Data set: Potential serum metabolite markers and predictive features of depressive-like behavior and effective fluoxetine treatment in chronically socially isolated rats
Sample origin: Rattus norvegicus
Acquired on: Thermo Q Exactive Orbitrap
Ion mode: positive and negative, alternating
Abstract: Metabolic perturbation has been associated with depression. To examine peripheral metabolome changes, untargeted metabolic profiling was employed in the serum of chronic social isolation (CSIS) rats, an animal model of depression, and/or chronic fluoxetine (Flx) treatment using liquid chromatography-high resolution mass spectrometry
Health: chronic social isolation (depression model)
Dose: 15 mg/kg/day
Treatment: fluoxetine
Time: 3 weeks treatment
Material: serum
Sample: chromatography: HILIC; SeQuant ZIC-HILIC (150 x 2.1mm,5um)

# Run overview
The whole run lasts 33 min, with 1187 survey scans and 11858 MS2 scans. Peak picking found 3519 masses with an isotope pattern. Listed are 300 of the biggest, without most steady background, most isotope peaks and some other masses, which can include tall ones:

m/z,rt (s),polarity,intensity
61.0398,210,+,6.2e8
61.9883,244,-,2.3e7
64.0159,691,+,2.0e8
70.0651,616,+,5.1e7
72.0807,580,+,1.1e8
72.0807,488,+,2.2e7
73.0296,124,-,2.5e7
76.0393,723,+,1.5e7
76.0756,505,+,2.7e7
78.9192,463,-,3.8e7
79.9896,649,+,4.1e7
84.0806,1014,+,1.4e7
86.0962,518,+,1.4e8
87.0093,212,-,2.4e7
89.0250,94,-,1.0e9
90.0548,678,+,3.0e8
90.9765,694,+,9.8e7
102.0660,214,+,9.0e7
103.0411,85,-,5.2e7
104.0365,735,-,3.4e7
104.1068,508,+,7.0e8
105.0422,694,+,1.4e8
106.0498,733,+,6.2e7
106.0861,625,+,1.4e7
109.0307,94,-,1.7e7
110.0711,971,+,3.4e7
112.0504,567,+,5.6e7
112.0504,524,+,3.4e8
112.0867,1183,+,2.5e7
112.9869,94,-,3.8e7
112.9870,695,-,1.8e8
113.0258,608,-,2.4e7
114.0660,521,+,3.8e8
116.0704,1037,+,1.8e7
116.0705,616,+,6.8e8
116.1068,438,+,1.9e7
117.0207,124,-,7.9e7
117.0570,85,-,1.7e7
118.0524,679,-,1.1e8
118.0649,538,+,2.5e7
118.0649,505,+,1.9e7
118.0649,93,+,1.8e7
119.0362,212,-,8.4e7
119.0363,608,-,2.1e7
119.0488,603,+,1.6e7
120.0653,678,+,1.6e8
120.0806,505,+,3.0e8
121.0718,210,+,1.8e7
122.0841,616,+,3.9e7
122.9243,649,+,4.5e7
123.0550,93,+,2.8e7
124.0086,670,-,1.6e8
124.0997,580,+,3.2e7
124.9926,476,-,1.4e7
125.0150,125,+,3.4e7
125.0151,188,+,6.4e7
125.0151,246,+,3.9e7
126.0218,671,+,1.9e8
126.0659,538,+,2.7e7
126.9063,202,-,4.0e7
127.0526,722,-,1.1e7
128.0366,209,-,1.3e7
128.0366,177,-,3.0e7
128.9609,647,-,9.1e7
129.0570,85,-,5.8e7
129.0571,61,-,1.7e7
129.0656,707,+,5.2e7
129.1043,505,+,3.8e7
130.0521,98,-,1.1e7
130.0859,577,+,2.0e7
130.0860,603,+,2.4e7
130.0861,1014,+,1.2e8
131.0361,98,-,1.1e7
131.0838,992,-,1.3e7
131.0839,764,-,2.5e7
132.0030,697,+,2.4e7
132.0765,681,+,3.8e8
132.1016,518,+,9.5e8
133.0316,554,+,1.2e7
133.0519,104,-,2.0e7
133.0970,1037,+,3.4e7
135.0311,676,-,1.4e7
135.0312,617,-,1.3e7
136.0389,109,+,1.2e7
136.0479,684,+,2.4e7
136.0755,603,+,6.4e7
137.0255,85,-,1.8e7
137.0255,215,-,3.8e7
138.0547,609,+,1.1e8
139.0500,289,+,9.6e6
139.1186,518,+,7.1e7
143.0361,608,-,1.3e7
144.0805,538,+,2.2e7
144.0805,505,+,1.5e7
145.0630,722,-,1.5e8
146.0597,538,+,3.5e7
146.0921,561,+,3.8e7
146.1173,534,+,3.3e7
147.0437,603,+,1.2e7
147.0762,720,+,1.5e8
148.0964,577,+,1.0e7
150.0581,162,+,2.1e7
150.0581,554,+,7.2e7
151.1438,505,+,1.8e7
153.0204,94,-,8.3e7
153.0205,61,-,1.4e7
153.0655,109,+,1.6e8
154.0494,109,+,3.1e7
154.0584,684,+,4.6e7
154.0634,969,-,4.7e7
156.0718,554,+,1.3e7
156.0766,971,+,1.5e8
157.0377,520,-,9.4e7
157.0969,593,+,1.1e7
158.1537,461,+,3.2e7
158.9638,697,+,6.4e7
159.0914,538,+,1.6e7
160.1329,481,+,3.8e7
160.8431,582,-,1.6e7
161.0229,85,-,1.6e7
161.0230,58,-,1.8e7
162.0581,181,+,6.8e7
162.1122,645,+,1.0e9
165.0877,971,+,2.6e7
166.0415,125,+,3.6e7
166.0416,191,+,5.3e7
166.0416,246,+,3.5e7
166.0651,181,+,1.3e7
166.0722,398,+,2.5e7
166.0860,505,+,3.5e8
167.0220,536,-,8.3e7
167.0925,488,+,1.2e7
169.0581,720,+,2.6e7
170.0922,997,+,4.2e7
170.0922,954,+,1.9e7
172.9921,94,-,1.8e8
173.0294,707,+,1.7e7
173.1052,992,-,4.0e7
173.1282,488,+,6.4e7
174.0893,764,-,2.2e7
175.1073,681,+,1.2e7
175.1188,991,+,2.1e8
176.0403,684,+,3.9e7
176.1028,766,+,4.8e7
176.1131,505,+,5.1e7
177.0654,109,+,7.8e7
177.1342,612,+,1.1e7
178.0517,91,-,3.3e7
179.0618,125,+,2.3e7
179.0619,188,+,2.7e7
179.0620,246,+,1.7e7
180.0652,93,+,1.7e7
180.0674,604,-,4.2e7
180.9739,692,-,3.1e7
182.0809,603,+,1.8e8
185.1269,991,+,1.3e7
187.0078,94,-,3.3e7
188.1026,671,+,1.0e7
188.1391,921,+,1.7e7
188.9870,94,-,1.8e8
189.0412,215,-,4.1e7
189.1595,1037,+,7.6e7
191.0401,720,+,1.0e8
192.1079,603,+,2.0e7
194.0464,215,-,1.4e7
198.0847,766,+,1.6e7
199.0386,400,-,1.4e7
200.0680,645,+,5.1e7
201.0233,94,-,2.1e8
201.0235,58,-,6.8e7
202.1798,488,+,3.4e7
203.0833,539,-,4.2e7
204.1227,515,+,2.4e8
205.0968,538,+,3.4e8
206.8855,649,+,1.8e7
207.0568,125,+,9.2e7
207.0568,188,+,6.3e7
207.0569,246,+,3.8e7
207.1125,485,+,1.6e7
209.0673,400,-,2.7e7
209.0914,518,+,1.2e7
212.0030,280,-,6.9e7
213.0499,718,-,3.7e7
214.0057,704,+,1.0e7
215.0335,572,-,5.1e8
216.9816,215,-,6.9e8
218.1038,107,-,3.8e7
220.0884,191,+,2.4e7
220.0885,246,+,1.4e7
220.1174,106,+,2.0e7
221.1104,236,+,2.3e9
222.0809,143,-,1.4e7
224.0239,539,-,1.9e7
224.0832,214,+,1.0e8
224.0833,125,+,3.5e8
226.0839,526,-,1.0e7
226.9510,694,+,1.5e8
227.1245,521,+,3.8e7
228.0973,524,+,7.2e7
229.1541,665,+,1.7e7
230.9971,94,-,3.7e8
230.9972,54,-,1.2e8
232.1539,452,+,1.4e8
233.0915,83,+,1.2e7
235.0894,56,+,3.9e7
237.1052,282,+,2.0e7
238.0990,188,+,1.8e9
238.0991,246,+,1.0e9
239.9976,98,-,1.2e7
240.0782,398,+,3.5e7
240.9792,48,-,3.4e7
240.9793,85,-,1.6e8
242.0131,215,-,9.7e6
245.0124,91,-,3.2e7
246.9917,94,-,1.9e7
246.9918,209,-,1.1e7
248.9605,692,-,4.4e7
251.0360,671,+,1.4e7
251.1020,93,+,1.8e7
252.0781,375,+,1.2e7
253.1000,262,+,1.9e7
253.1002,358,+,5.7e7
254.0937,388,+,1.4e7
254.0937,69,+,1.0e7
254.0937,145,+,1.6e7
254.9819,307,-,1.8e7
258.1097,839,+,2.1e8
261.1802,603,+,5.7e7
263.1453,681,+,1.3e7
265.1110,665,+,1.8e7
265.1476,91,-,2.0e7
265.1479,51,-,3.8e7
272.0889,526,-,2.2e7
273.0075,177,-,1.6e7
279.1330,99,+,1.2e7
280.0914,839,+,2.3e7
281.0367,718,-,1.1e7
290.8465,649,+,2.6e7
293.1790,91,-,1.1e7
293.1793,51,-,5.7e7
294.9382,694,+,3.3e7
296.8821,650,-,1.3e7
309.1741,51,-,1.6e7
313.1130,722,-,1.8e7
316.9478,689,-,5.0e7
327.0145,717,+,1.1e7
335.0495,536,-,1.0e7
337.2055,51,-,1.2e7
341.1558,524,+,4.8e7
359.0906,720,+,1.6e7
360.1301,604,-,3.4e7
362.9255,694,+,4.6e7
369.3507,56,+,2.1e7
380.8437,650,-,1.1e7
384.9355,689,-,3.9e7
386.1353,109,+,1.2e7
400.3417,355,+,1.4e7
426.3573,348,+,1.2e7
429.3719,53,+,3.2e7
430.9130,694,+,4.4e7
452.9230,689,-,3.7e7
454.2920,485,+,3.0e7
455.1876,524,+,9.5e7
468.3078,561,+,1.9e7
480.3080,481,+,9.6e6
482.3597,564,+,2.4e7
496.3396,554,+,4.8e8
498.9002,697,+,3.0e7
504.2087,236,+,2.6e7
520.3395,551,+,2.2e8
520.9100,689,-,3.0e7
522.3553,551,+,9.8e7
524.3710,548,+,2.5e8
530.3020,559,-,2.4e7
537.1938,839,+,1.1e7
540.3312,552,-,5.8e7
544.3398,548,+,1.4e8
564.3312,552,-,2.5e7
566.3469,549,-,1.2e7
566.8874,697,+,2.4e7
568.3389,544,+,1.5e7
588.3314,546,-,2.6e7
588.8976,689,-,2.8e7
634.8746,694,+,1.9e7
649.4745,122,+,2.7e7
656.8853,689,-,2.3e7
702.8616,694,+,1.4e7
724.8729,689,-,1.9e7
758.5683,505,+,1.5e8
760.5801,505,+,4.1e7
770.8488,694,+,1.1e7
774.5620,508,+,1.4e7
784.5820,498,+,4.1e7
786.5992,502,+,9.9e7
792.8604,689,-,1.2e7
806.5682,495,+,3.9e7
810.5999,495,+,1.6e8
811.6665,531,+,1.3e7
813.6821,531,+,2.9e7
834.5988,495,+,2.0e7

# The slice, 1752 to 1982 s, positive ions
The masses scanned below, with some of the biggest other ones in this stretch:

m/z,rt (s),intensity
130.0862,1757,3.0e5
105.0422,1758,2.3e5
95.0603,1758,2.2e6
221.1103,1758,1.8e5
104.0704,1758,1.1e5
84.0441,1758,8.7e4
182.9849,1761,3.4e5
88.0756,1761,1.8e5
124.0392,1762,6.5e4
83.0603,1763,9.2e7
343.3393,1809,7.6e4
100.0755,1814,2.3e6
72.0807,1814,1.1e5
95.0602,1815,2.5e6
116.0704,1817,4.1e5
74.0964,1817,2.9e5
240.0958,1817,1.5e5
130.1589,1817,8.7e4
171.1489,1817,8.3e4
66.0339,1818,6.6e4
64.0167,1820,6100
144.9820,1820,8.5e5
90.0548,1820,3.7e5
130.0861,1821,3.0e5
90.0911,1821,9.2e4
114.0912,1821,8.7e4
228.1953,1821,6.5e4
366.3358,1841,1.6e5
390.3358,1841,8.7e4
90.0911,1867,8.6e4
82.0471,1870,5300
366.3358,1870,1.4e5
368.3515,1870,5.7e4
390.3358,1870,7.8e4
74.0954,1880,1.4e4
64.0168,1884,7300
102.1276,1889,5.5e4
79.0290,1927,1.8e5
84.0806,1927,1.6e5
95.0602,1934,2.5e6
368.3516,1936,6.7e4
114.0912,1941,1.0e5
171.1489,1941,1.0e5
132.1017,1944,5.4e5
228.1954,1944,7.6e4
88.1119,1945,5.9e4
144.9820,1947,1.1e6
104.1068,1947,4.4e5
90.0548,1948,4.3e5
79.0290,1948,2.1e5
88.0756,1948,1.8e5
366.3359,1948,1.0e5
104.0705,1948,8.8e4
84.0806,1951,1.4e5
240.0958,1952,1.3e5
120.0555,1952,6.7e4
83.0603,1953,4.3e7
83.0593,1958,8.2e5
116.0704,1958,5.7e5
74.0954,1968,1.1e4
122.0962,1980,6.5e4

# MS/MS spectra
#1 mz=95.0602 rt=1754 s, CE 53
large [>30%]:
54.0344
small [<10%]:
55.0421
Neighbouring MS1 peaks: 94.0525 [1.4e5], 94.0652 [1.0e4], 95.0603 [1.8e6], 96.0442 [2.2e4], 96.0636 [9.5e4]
Ion formula C5H7N2+; adduct and structure open. (p = 0.97).
Annotated peaks:
- 54.0344: C3H4N+

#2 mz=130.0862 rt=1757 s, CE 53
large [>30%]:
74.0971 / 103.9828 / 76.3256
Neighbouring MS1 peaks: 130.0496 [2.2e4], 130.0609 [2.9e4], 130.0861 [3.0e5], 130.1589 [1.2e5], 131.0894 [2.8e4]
Ion formula C6H12NO2+; adduct and structure open. This scan alone may not settle the call. Some main peaks are unassigned, so the spectrum may be mixed.

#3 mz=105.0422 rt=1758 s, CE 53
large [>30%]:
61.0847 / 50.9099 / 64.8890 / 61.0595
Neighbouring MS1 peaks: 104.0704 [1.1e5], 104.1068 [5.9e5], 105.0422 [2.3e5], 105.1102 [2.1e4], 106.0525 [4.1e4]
Ion formula C4H6N2Na+; adduct and structure open. Another ion of the same compound would help confirm this. Some main peaks are unassigned, so the spectrum may be mixed.

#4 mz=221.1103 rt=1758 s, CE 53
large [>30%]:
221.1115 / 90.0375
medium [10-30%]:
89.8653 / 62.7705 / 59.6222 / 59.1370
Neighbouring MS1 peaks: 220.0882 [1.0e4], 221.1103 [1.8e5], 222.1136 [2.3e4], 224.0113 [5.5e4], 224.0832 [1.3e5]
Ion formula C12H17N2S+; adduct and structure open. This scan alone may not settle the call.

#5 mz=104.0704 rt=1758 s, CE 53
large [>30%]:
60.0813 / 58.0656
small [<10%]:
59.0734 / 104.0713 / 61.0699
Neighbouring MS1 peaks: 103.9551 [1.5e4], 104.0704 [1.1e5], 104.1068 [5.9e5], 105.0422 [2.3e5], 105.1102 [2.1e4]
C4H10NO2+; most likely C4H9NO2 as [M+H]+. No structure assigned. (p = 0.74) The spectrum may be mixed.
Annotated peaks:
- 58.0656: C3H8N+
- 60.0813: C3H10N+
- 104.0713: C4H10NO2+ (precursor)

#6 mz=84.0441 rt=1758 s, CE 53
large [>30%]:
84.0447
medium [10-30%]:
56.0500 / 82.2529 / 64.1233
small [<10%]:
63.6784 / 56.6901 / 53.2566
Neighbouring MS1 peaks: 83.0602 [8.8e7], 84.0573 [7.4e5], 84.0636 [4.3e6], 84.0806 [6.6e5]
Ion formula C4H6NO+; adduct and structure open. This scan alone may not settle the call. The spectrum may be mixed.

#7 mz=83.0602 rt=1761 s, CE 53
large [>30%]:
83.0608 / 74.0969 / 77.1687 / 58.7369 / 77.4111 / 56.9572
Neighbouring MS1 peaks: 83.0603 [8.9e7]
Ion formula C4H7N2+; adduct and structure open. This scan alone may not settle the call. Some main peaks are unassigned, so the spectrum may be mixed.

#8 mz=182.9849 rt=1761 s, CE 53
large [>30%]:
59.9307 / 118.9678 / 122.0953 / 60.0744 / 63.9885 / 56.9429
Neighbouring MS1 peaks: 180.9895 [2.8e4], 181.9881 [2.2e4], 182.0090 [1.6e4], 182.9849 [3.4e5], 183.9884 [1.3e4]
Likely inorganic or metal-containing ion. This scan alone may not settle the call. (p = 0.78)

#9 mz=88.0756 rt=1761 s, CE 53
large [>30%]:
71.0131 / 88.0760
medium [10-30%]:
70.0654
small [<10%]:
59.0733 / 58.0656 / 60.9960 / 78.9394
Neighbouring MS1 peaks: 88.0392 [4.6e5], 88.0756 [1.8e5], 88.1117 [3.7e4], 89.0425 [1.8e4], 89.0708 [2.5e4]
C4H10NO+; most likely C4H9NO as [M+H]+. No structure assigned. Some main peaks are unassigned, so the spectrum may be mixed. The spectrum may be mixed.

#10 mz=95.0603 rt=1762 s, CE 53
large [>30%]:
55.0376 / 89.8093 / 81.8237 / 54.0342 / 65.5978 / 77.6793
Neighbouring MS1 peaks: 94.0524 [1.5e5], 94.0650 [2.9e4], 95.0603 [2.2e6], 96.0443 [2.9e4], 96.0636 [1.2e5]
Ion formula C5H7N2+; adduct and structure open. Some main peaks are unassigned, so the spectrum may be mixed.

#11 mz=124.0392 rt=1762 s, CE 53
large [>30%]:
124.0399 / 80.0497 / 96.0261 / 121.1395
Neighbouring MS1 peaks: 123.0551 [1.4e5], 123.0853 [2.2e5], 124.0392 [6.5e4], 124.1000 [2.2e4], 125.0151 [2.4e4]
Tentatively nicotinic acid, O=C(O)c1cccnc1 or a related isomer (C6H5NO2, [M+H]+). The spectrum may be mixed.

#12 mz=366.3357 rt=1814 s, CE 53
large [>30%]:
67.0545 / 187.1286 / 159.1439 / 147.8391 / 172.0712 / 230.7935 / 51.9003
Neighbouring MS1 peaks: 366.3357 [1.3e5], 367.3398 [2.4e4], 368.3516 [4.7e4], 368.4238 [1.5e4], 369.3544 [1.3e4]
Ion formula probably C23H44NO2+. This scan alone may not settle the call. Some main peaks are unassigned, so the spectrum may be mixed.

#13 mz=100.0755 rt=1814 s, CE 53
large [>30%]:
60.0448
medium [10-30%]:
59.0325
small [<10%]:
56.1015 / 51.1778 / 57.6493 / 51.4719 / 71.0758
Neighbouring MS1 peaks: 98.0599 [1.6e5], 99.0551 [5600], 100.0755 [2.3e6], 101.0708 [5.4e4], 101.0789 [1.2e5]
Ion formula C5H10NO+; adduct and structure open. (p = 0.99).
Annotated peaks:
- 60.0448: C2H6NO+

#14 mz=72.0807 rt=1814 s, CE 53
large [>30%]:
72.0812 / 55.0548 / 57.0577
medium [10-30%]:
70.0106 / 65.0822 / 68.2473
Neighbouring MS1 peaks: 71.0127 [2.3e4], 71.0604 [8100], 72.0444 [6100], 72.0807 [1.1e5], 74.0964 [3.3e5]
C4H10N+; most likely C4H9N as [M+H]+. No structure assigned. (p = 0.92).
Possible structures for C4H9N [M+H]+ (probability):
- Pyrrolidine, C1CCNC1 (0.33)
- N-methylprop-1-en-2-amine, C=C(C)NC (0.03)
- other (0.64)
Annotated peaks:
- 55.0548: C4H7+
- 72.0812: C4H10N+ (precursor)

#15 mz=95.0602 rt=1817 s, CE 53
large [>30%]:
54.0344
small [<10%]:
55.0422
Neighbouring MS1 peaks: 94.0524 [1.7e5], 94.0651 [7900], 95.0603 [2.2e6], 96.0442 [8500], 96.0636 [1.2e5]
Ion formula C5H7N2+; adduct and structure open. (p = 1.00).
Annotated peaks:
- 54.0344: C3H4N+

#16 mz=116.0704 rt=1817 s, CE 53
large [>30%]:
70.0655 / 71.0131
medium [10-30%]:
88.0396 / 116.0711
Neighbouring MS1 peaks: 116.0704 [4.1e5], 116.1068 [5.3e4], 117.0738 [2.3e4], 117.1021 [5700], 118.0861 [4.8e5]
Tentatively Proline, O=C(O)C1CCCN1 (C5H9NO2, [M+H]+). (p = 0.59). Likely class: Carboxylic acids and derivatives.
Possible structures for C5H9NO2 [M+H]+ (probability):
- Proline, O=C(O)C1CCCN1 (0.59)
- other (0.41)
Annotated peaks:
- 70.0655: C4H8N+
- 71.0131: C3H3O2+
- 88.0396: C3H6NO2+
- 116.0711: C5H10NO2+ (precursor)

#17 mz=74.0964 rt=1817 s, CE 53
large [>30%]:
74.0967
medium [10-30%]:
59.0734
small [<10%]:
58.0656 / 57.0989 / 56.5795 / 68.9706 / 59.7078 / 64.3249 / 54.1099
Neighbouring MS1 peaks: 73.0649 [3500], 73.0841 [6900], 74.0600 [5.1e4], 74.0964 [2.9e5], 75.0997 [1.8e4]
C4H12N+; most likely C4H11N as [M+H]+. No structure assigned.

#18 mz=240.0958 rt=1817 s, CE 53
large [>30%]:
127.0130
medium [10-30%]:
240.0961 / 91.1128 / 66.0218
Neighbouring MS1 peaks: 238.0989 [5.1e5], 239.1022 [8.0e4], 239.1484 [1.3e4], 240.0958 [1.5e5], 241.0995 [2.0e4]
Ion formula C13H17ClNO+; adduct and structure open. The selected precursor is its M+2 isotope peak.

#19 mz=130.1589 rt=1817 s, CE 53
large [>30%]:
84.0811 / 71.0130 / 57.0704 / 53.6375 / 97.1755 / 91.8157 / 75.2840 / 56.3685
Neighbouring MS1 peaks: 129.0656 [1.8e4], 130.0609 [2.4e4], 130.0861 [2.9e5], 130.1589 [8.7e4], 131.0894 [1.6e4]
Ion formula C8H20N+; adduct and structure open. Some main peaks are unassigned, so the spectrum may be mixed. The spectrum may be mixed.

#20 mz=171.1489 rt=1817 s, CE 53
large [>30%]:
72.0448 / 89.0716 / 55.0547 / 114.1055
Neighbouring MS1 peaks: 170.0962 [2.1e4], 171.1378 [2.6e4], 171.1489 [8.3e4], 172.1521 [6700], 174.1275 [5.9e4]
C9H19N2O+; most likely C9H18N2O as [M+H]+. No structure assigned. (p = 0.88). Likely class: Organic carbonic acids and derivatives.
Possible structures for C9H18N2O [M+H]+ (probability):
- 3-Cyclohexyl-1,1-dimethylurea, CN(C)C(=O)NC1CCCCC1 (0.37)
- 1-Cyclohexyl-3-ethylurea, CCNC(=O)NC1CCCCC1 (0.05)
- other (0.58)
Annotated peaks:
- 55.0547: C4H7+
- 72.0448: C3H6NO+
- 89.0716: C3H9N2O+

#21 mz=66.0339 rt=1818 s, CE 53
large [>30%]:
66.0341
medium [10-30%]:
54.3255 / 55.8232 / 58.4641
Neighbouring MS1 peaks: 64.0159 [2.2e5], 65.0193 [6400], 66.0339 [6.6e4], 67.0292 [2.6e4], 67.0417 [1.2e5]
Ion formula probably C4H4N+. Another ion of the same compound would help confirm this.

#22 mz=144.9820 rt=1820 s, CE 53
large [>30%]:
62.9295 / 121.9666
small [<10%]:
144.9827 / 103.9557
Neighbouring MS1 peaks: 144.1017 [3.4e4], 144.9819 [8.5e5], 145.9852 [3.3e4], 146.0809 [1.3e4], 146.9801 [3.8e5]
Likely inorganic or metal-containing ion. (p = 0.80)

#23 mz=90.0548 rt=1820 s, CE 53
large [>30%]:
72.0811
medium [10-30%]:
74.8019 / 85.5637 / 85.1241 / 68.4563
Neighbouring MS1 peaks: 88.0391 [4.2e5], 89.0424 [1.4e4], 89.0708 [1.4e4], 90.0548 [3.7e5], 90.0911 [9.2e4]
Ion formula C3H8NO2+; adduct and structure open. This scan alone may not settle the call. Some main peaks are unassigned, so the spectrum may be mixed.

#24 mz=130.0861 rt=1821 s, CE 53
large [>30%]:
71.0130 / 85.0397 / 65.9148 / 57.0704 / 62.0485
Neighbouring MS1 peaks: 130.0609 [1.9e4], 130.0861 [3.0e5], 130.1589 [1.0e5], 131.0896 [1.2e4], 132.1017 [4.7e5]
Ion formula C6H12NO2+; adduct and structure open.

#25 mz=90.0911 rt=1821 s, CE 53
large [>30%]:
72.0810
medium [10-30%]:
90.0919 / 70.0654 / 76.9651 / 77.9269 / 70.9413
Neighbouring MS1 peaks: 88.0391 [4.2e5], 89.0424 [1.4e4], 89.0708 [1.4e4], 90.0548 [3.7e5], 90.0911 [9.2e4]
C4H12NO+; most likely C4H11NO as [M+H]+. No structure assigned. (p = 0.92).
Possible structures for C4H11NO [M+H]+ (probability):
- Dimethylethanolamine, CN(C)CCO (0.41)
- 2-(ethylamino)ethanol, CCNCCO (0.10)
- propan-2-yloxymethanamine, CC(C)OCN (0.05)
- other (0.44)
Annotated peaks:
- 72.0810: C4H10N+
- 90.0919: C4H12NO+ (precursor)

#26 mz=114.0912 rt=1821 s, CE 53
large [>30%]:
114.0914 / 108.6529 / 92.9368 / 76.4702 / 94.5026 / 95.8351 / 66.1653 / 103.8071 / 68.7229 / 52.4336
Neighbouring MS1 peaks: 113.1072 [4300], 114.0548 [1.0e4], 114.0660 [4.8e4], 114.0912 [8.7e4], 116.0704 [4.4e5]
Ion formula probably C6H12NO+. This scan alone may not settle the call. Some main peaks are unassigned, so the spectrum may be mixed.

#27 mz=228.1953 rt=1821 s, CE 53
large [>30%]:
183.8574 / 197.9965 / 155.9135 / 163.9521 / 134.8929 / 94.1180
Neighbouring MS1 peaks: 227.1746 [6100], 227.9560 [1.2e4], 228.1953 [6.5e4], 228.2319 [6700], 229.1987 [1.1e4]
Ion formula probably C13H26NO2+. Some main peaks are unassigned, so the spectrum may be mixed.

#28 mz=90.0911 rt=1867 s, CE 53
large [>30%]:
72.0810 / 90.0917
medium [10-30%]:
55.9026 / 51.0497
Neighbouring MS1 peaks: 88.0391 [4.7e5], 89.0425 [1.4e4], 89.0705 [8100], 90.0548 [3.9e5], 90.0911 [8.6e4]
C4H12NO+; most likely C4H11NO as [M+H]+. No structure assigned. (p = 0.90).
Possible structures for C4H11NO [M+H]+ (probability):
- Dimethylethanolamine, CN(C)CCO (0.41)
- 2-(ethylamino)ethanol, CCNCCO (0.12)
- propan-2-yloxymethanamine, CC(C)OCN (0.05)
- other (0.42)
Annotated peaks:
- 72.0810: C4H10N+
- 90.0917: C4H12NO+ (precursor)

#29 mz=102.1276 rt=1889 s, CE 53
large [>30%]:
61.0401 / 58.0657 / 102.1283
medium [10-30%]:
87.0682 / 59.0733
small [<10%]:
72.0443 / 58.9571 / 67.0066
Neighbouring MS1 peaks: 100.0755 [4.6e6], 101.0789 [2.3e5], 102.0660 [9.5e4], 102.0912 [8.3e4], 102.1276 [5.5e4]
C6H16N+; most likely C6H15N as [M+H]+. No structure assigned. The spectrum may be mixed.

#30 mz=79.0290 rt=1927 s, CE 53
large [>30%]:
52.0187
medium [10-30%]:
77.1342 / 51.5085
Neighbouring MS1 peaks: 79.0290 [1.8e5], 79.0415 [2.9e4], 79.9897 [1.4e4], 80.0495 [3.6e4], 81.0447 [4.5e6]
C4H3N2+; most likely C4H2N2 as [M+H]+. No structure assigned. This scan alone may not settle the call. (p = 0.80).
Possible structures for C4H2N2 [M+H]+ (probability):
- fumaronitrile, N#CC=CC#N (0.37)
- other (0.63)
Annotated peaks:
- 52.0187: C3H2N+

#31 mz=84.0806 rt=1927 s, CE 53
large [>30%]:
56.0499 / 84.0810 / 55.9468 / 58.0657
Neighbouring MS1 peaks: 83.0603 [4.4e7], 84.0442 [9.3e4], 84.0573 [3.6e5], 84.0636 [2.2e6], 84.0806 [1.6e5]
C5H10N+; most likely C5H9N as [M+H]+. No structure assigned. (p = 0.72) The spectrum may be mixed.
Possible structures for C5H9N [M+H]+ (probability):
- 2-ethyl-3-methyl-1H-azirine, CCC1=C(C)N1 (0.13)
- 1,2,3,6-Tetrahydropyridine, C1=CCNCC1 (0.08)
- N-ethylcycloprop-2-en-1-amine, CCNC1C=C1 (0.04)
- other (0.75)
Annotated peaks:
- 56.0499: C3H6N+
- 58.0657: C3H8N+
- 84.0810: C5H10N+ (precursor)

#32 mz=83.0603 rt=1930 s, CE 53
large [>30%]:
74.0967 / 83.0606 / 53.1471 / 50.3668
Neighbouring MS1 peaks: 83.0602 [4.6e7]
Ion formula probably C4H7N2+. This scan alone may not settle the call. Some main peaks are unassigned, so the spectrum may be mixed.

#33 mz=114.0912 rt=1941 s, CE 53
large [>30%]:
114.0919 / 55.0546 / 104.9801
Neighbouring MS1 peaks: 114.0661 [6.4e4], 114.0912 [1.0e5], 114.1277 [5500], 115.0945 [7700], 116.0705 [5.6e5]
Ion formula C6H12NO+; adduct and structure open. This scan alone may not settle the call. (p = 0.92).
Annotated peaks:
- 55.0546: C4H7+
- 114.0919: C6H12NO+ (precursor)

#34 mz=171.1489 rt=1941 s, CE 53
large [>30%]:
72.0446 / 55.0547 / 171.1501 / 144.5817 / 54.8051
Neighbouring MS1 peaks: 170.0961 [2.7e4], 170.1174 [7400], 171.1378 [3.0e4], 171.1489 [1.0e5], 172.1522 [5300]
C9H19N2O+; most likely C9H18N2O as [M+H]+. No structure assigned. (p = 0.89).
Annotated peaks:
- 55.0547: C4H7+
- 72.0446: C3H6NO+
- 171.1501: C9H19N2O+ (precursor)

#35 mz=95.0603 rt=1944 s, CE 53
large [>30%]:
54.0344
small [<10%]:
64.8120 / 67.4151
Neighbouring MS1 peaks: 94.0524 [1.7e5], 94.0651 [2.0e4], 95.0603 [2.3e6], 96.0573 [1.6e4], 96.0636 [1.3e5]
Ion formula C5H7N2+; adduct and structure open. (p = 1.00).
Annotated peaks:
- 54.0344: C3H4N+

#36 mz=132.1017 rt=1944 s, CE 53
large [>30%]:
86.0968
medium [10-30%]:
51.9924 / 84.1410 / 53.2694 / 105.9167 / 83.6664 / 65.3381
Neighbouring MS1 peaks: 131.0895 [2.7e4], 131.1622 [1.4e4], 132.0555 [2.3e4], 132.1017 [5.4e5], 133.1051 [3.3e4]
C6H14NO2+; most likely C6H13NO2 as [M+H]+. No structure assigned. Some main peaks are unassigned, so the spectrum may be mixed.

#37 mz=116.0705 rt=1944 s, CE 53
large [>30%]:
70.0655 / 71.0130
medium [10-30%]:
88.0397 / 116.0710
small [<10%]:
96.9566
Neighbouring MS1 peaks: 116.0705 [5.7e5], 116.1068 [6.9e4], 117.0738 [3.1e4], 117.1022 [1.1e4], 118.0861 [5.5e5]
Tentatively Proline, O=C(O)C1CCCN1 (C5H9NO2, [M+H]+). (p = 0.59). Likely class: Carboxylic acids and derivatives.
Possible structures for C5H9NO2 [M+H]+ (probability):
- Proline, O=C(O)C1CCCN1 (0.59)
- other (0.41)
Annotated peaks:
- 70.0655: C4H8N+
- 71.0130: C3H3O2+
- 88.0397: C3H6NO2+
- 116.0710: C5H10NO2+ (precursor)

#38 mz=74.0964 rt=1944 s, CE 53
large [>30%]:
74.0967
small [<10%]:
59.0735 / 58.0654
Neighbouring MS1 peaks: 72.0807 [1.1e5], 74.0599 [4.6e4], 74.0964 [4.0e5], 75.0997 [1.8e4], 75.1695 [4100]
Ion formula C4H12N+; adduct and structure open. (p = 1.00). Likely class: Organonitrogen compounds.
Annotated peaks:
- 58.0654: C3H8N+
- 74.0967: C4H12N+ (precursor)

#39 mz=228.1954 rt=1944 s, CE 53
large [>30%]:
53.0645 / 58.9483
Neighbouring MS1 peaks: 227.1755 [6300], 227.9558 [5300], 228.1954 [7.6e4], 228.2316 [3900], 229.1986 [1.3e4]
Ion formula probably C13H26NO2+. This scan alone may not settle the call. Some main peaks are unassigned, so the spectrum may be mixed.

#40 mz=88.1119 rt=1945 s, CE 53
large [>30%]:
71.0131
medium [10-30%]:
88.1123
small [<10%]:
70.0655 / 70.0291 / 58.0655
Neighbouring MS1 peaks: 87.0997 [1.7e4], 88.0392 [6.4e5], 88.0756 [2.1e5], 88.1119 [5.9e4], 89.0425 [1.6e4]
Ion formula probably C5H14N+. Some main peaks are unassigned, so the spectrum may be mixed. The spectrum may be mixed.

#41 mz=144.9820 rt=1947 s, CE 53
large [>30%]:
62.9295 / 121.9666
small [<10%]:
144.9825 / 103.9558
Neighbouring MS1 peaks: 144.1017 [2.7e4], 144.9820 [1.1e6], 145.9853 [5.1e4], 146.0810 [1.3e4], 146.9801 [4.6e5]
Likely inorganic or metal-containing ion. (p = 0.80)

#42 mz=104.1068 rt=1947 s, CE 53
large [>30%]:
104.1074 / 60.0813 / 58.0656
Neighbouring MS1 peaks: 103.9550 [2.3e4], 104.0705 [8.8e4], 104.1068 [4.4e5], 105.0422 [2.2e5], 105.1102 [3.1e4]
Tentatively Choline, C[N+](C)(C)CCO (C5H14NO, [M]+). (p = 0.67). Likely class: Organonitrogen compounds.
Possible structures for C5H14NO [M]+ (probability):
- Choline, C[N+](C)(C)CCO (0.67)
- other (0.33)
Annotated peaks:
- 58.0656: C3H8N+
- 60.0813: C3H10N+
- 104.1074: C5H14NO+ (precursor)

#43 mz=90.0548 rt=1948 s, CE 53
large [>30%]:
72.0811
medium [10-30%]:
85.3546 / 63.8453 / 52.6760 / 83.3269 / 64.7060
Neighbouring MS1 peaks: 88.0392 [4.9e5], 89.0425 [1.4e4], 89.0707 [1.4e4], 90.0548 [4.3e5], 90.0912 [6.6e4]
Ion formula C3H8NO2+; adduct and structure open. This scan alone may not settle the call. Some main peaks are unassigned, so the spectrum may be mixed.

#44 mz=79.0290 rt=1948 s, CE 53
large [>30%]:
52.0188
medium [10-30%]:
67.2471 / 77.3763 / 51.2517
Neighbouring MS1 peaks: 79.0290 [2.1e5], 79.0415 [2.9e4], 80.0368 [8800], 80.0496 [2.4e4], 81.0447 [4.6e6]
Ion formula C4H3N2+; adduct and structure open. This scan alone may not settle the call. (p = 0.98).
Annotated peaks:
- 52.0188: C3H2N+

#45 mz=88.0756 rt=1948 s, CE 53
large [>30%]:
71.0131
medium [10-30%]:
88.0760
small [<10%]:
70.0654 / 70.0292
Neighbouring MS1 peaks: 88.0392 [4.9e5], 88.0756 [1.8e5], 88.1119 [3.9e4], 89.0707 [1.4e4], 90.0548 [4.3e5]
Ion formula C4H10NO+; adduct and structure open. This scan alone may not settle the call. Some main peaks are unassigned, so the spectrum may be mixed. The spectrum may be mixed.

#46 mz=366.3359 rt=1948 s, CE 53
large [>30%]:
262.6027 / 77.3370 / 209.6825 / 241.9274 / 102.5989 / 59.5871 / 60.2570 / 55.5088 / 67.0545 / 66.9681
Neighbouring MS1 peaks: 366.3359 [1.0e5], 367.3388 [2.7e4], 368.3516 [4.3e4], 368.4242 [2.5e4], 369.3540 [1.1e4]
Ion formula probably C23H44NO2+. This scan alone may not settle the call. Some main peaks are unassigned, so the spectrum may be mixed.

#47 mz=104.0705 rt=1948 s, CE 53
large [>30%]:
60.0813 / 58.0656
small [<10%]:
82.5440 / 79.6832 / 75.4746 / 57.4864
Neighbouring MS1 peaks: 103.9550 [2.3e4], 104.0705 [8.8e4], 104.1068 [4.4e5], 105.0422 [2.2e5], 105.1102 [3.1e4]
C4H10NO2+; most likely C4H9NO2 as [M+H]+. No structure assigned. (p = 0.86) Likely class: Carboxylic acids and derivatives. The spectrum may be mixed.
Possible structures (probability):
- 2-aminobutyric acid, CCC(N)C(=O)O as [M+H]+ (0.13)
- N-Ethylglycine, CCNCC(=O)O as [M+H]+ (0.07)
- carboxy(trimethyl)azanium, C[N+](C)(C)C(=O)O as [M]+ (0.05)
- Dimethylglycine, CN(C)CC(=O)O as [M+H]+ (0.04)
- N-Methyl-alanine, CNC(C)C(=O)O as [M+H]+ (0.03)
- other (0.68)
Annotated peaks:
- 58.0656: C3H8N+
- 60.0813: C3H10N+

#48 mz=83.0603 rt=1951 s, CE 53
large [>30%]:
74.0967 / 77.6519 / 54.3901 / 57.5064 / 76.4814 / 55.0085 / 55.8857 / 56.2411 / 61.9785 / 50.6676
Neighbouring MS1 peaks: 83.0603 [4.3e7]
Ion formula probably C4H7N2+. Some main peaks are unassigned, so the spectrum may be mixed.

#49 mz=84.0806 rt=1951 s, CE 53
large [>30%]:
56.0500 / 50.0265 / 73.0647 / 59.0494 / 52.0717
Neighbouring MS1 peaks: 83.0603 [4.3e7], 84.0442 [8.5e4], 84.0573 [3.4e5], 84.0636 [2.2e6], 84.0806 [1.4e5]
C5H10N+; most likely C5H9N as [M+H]+. No structure assigned. The spectrum may be mixed.

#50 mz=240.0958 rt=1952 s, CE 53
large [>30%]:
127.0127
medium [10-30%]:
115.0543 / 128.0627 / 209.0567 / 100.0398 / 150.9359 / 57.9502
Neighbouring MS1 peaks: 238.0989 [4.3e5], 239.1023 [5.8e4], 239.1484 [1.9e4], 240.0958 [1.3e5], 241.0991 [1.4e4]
Ion formula C13H17ClNO+; adduct and structure open. The selected precursor is its M+2 isotope peak.

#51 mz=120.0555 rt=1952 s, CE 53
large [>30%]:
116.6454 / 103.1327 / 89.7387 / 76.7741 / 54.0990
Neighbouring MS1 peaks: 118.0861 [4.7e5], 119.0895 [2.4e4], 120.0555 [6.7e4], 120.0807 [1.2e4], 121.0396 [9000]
Ion formula probably C6H6N3+. This scan alone may not settle the call. Some main peaks are unassigned, so the spectrum may be mixed.

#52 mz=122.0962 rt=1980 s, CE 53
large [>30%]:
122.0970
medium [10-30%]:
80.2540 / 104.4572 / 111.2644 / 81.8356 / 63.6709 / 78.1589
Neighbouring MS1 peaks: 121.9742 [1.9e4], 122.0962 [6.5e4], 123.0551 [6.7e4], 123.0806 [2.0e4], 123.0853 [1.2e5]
Ion formula probably C8H12N+. This scan alone may not settle the call. Some main peaks are unassigned, so the spectrum may be mixed.

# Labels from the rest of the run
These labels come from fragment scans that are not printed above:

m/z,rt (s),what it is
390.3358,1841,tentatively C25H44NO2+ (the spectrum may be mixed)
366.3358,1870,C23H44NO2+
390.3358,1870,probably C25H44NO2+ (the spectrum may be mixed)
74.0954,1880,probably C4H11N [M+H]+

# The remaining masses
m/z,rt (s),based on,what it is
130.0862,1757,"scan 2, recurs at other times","probably C6H12NO2+ (the spectrum may be mixed) (perhaps background, or a peak's tail)"
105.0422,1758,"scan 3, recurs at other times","probably C4H6N2Na+ (the spectrum may be mixed) (perhaps background, or a peak's tail)"
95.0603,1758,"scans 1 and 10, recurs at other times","C5H7N2+ (perhaps background, or a peak's tail)"
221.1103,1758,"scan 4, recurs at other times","probably C12H17N2S+ (perhaps background, or a peak's tail)"
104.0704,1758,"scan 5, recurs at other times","probably C4H9NO2 [M+H]+ (the spectrum may be mixed) (perhaps background, or a peak's tail)"
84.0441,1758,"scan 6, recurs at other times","probably C4H6NO+ (the spectrum may be mixed) (perhaps background, or a peak's tail)"
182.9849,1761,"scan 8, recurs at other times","probably an inorganic or metal-containing ion (perhaps background, or a peak's tail)"
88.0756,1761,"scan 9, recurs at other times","probably C4H9NO [M+H]+ (the spectrum may be mixed) (perhaps background, or a peak's tail)"
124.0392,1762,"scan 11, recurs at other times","tentatively nicotinic acid or an isomer, C6H5NO2 [M+H]+ (the spectrum may be mixed) (perhaps background, or a peak's tail)"
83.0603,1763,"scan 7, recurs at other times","probably C4H7N2+ (the spectrum may be mixed) (perhaps background, or a peak's tail)"
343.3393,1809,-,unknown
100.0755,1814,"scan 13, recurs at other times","C5H10NO+ (perhaps background, or a peak's tail)"
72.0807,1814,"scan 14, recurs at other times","probably C4H9N [M+H]+ (perhaps background, or a peak's tail)"
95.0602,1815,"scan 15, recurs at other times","C5H7N2+ (perhaps background, or a peak's tail)"
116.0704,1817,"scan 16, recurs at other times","tentatively Proline, C5H9NO2 [M+H]+ (perhaps background, or a peak's tail)"
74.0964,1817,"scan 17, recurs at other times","probably C4H11N [M+H]+ (perhaps background, or a peak's tail)"
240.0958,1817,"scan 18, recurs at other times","perhaps an isotope peak of C13H17ClNO+ (perhaps background, or a peak's tail)"
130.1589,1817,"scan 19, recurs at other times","probably C8H20N+ (the spectrum may be mixed) (perhaps background, or a peak's tail)"
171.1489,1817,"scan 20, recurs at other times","probably C9H18N2O [M+H]+ (perhaps background, or a peak's tail)"
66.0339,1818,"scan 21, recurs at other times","tentatively C4H4N+ (perhaps background, or a peak's tail)"
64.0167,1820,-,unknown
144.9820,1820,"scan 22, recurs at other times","probably an inorganic or metal-containing ion (perhaps background, or a peak's tail)"
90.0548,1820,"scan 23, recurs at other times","probably C3H8NO2+ (the spectrum may be mixed) (perhaps background, or a peak's tail)"
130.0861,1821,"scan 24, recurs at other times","probably C6H12NO2+ (perhaps background, or a peak's tail)"
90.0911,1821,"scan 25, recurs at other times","probably C4H11NO [M+H]+ (perhaps background, or a peak's tail)"
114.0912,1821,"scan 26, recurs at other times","tentatively C6H12NO+ (the spectrum may be mixed) (perhaps background, or a peak's tail)"
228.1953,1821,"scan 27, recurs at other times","tentatively C13H26NO2+ (the spectrum may be mixed) (perhaps background, or a peak's tail)"
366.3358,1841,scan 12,tentatively C23H44NO2+ (the spectrum may be mixed)
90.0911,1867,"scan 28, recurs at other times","probably C4H11NO [M+H]+ (perhaps background, or a peak's tail)"
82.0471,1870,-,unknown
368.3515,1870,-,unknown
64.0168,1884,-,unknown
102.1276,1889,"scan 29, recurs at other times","probably C6H15N [M+H]+ (the spectrum may be mixed) (perhaps background, or a peak's tail)"
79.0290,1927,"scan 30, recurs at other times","probably C4H2N2 [M+H]+ (perhaps background, or a peak's tail)"
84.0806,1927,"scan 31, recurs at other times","probably C5H9N [M+H]+ (the spectrum may be mixed) (perhaps background, or a peak's tail)"
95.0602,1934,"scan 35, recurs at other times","C5H7N2+ (perhaps background, or a peak's tail)"
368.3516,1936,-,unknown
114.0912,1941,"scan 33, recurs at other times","probably C6H12NO+ (perhaps background, or a peak's tail)"
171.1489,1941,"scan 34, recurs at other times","probably C9H18N2O [M+H]+ (perhaps background, or a peak's tail)"
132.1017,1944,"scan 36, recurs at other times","probably C6H13NO2 [M+H]+ (the spectrum may be mixed) (perhaps background, or a peak's tail)"
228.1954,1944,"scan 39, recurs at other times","tentatively C13H26NO2+ (the spectrum may be mixed) (perhaps background, or a peak's tail)"
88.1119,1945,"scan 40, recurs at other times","tentatively C5H14N+ (the spectrum may be mixed) (perhaps background, or a peak's tail)"
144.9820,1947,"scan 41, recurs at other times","probably an inorganic or metal-containing ion (perhaps background, or a peak's tail)"
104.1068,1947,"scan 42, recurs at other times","tentatively Choline, C5H14NO [M]+ (perhaps background, or a peak's tail)"
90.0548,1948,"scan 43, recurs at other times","probably C3H8NO2+ (the spectrum may be mixed) (perhaps background, or a peak's tail)"
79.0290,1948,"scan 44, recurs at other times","probably C4H3N2+ (perhaps background, or a peak's tail)"
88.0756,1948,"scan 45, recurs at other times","probably C4H10NO+ (the spectrum may be mixed) (perhaps background, or a peak's tail)"
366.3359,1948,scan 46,tentatively C23H44NO2+ (the spectrum may be mixed)
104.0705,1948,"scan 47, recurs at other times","probably C4H9NO2 [M+H]+ (the spectrum may be mixed) (perhaps background, or a peak's tail)"
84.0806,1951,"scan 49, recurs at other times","probably C5H9N [M+H]+ (the spectrum may be mixed) (perhaps background, or a peak's tail)"
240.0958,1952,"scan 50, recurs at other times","perhaps an isotope peak of C13H17ClNO+ (perhaps background, or a peak's tail)"
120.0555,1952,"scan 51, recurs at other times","tentatively C6H6N3+ (the spectrum may be mixed) (perhaps background, or a peak's tail)"
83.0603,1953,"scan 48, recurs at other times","tentatively C4H7N2+ (the spectrum may be mixed) (perhaps background, or a peak's tail)"
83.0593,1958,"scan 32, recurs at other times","tentatively C4H7N2+ (the spectrum may be mixed) (perhaps background, or a peak's tail)"
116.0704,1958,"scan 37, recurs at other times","tentatively Proline, C5H9NO2 [M+H]+ (perhaps background, or a peak's tail)"
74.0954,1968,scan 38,C4H12N+
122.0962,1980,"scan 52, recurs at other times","tentatively C8H12N+ (the spectrum may be mixed) (perhaps background, or a peak's tail)"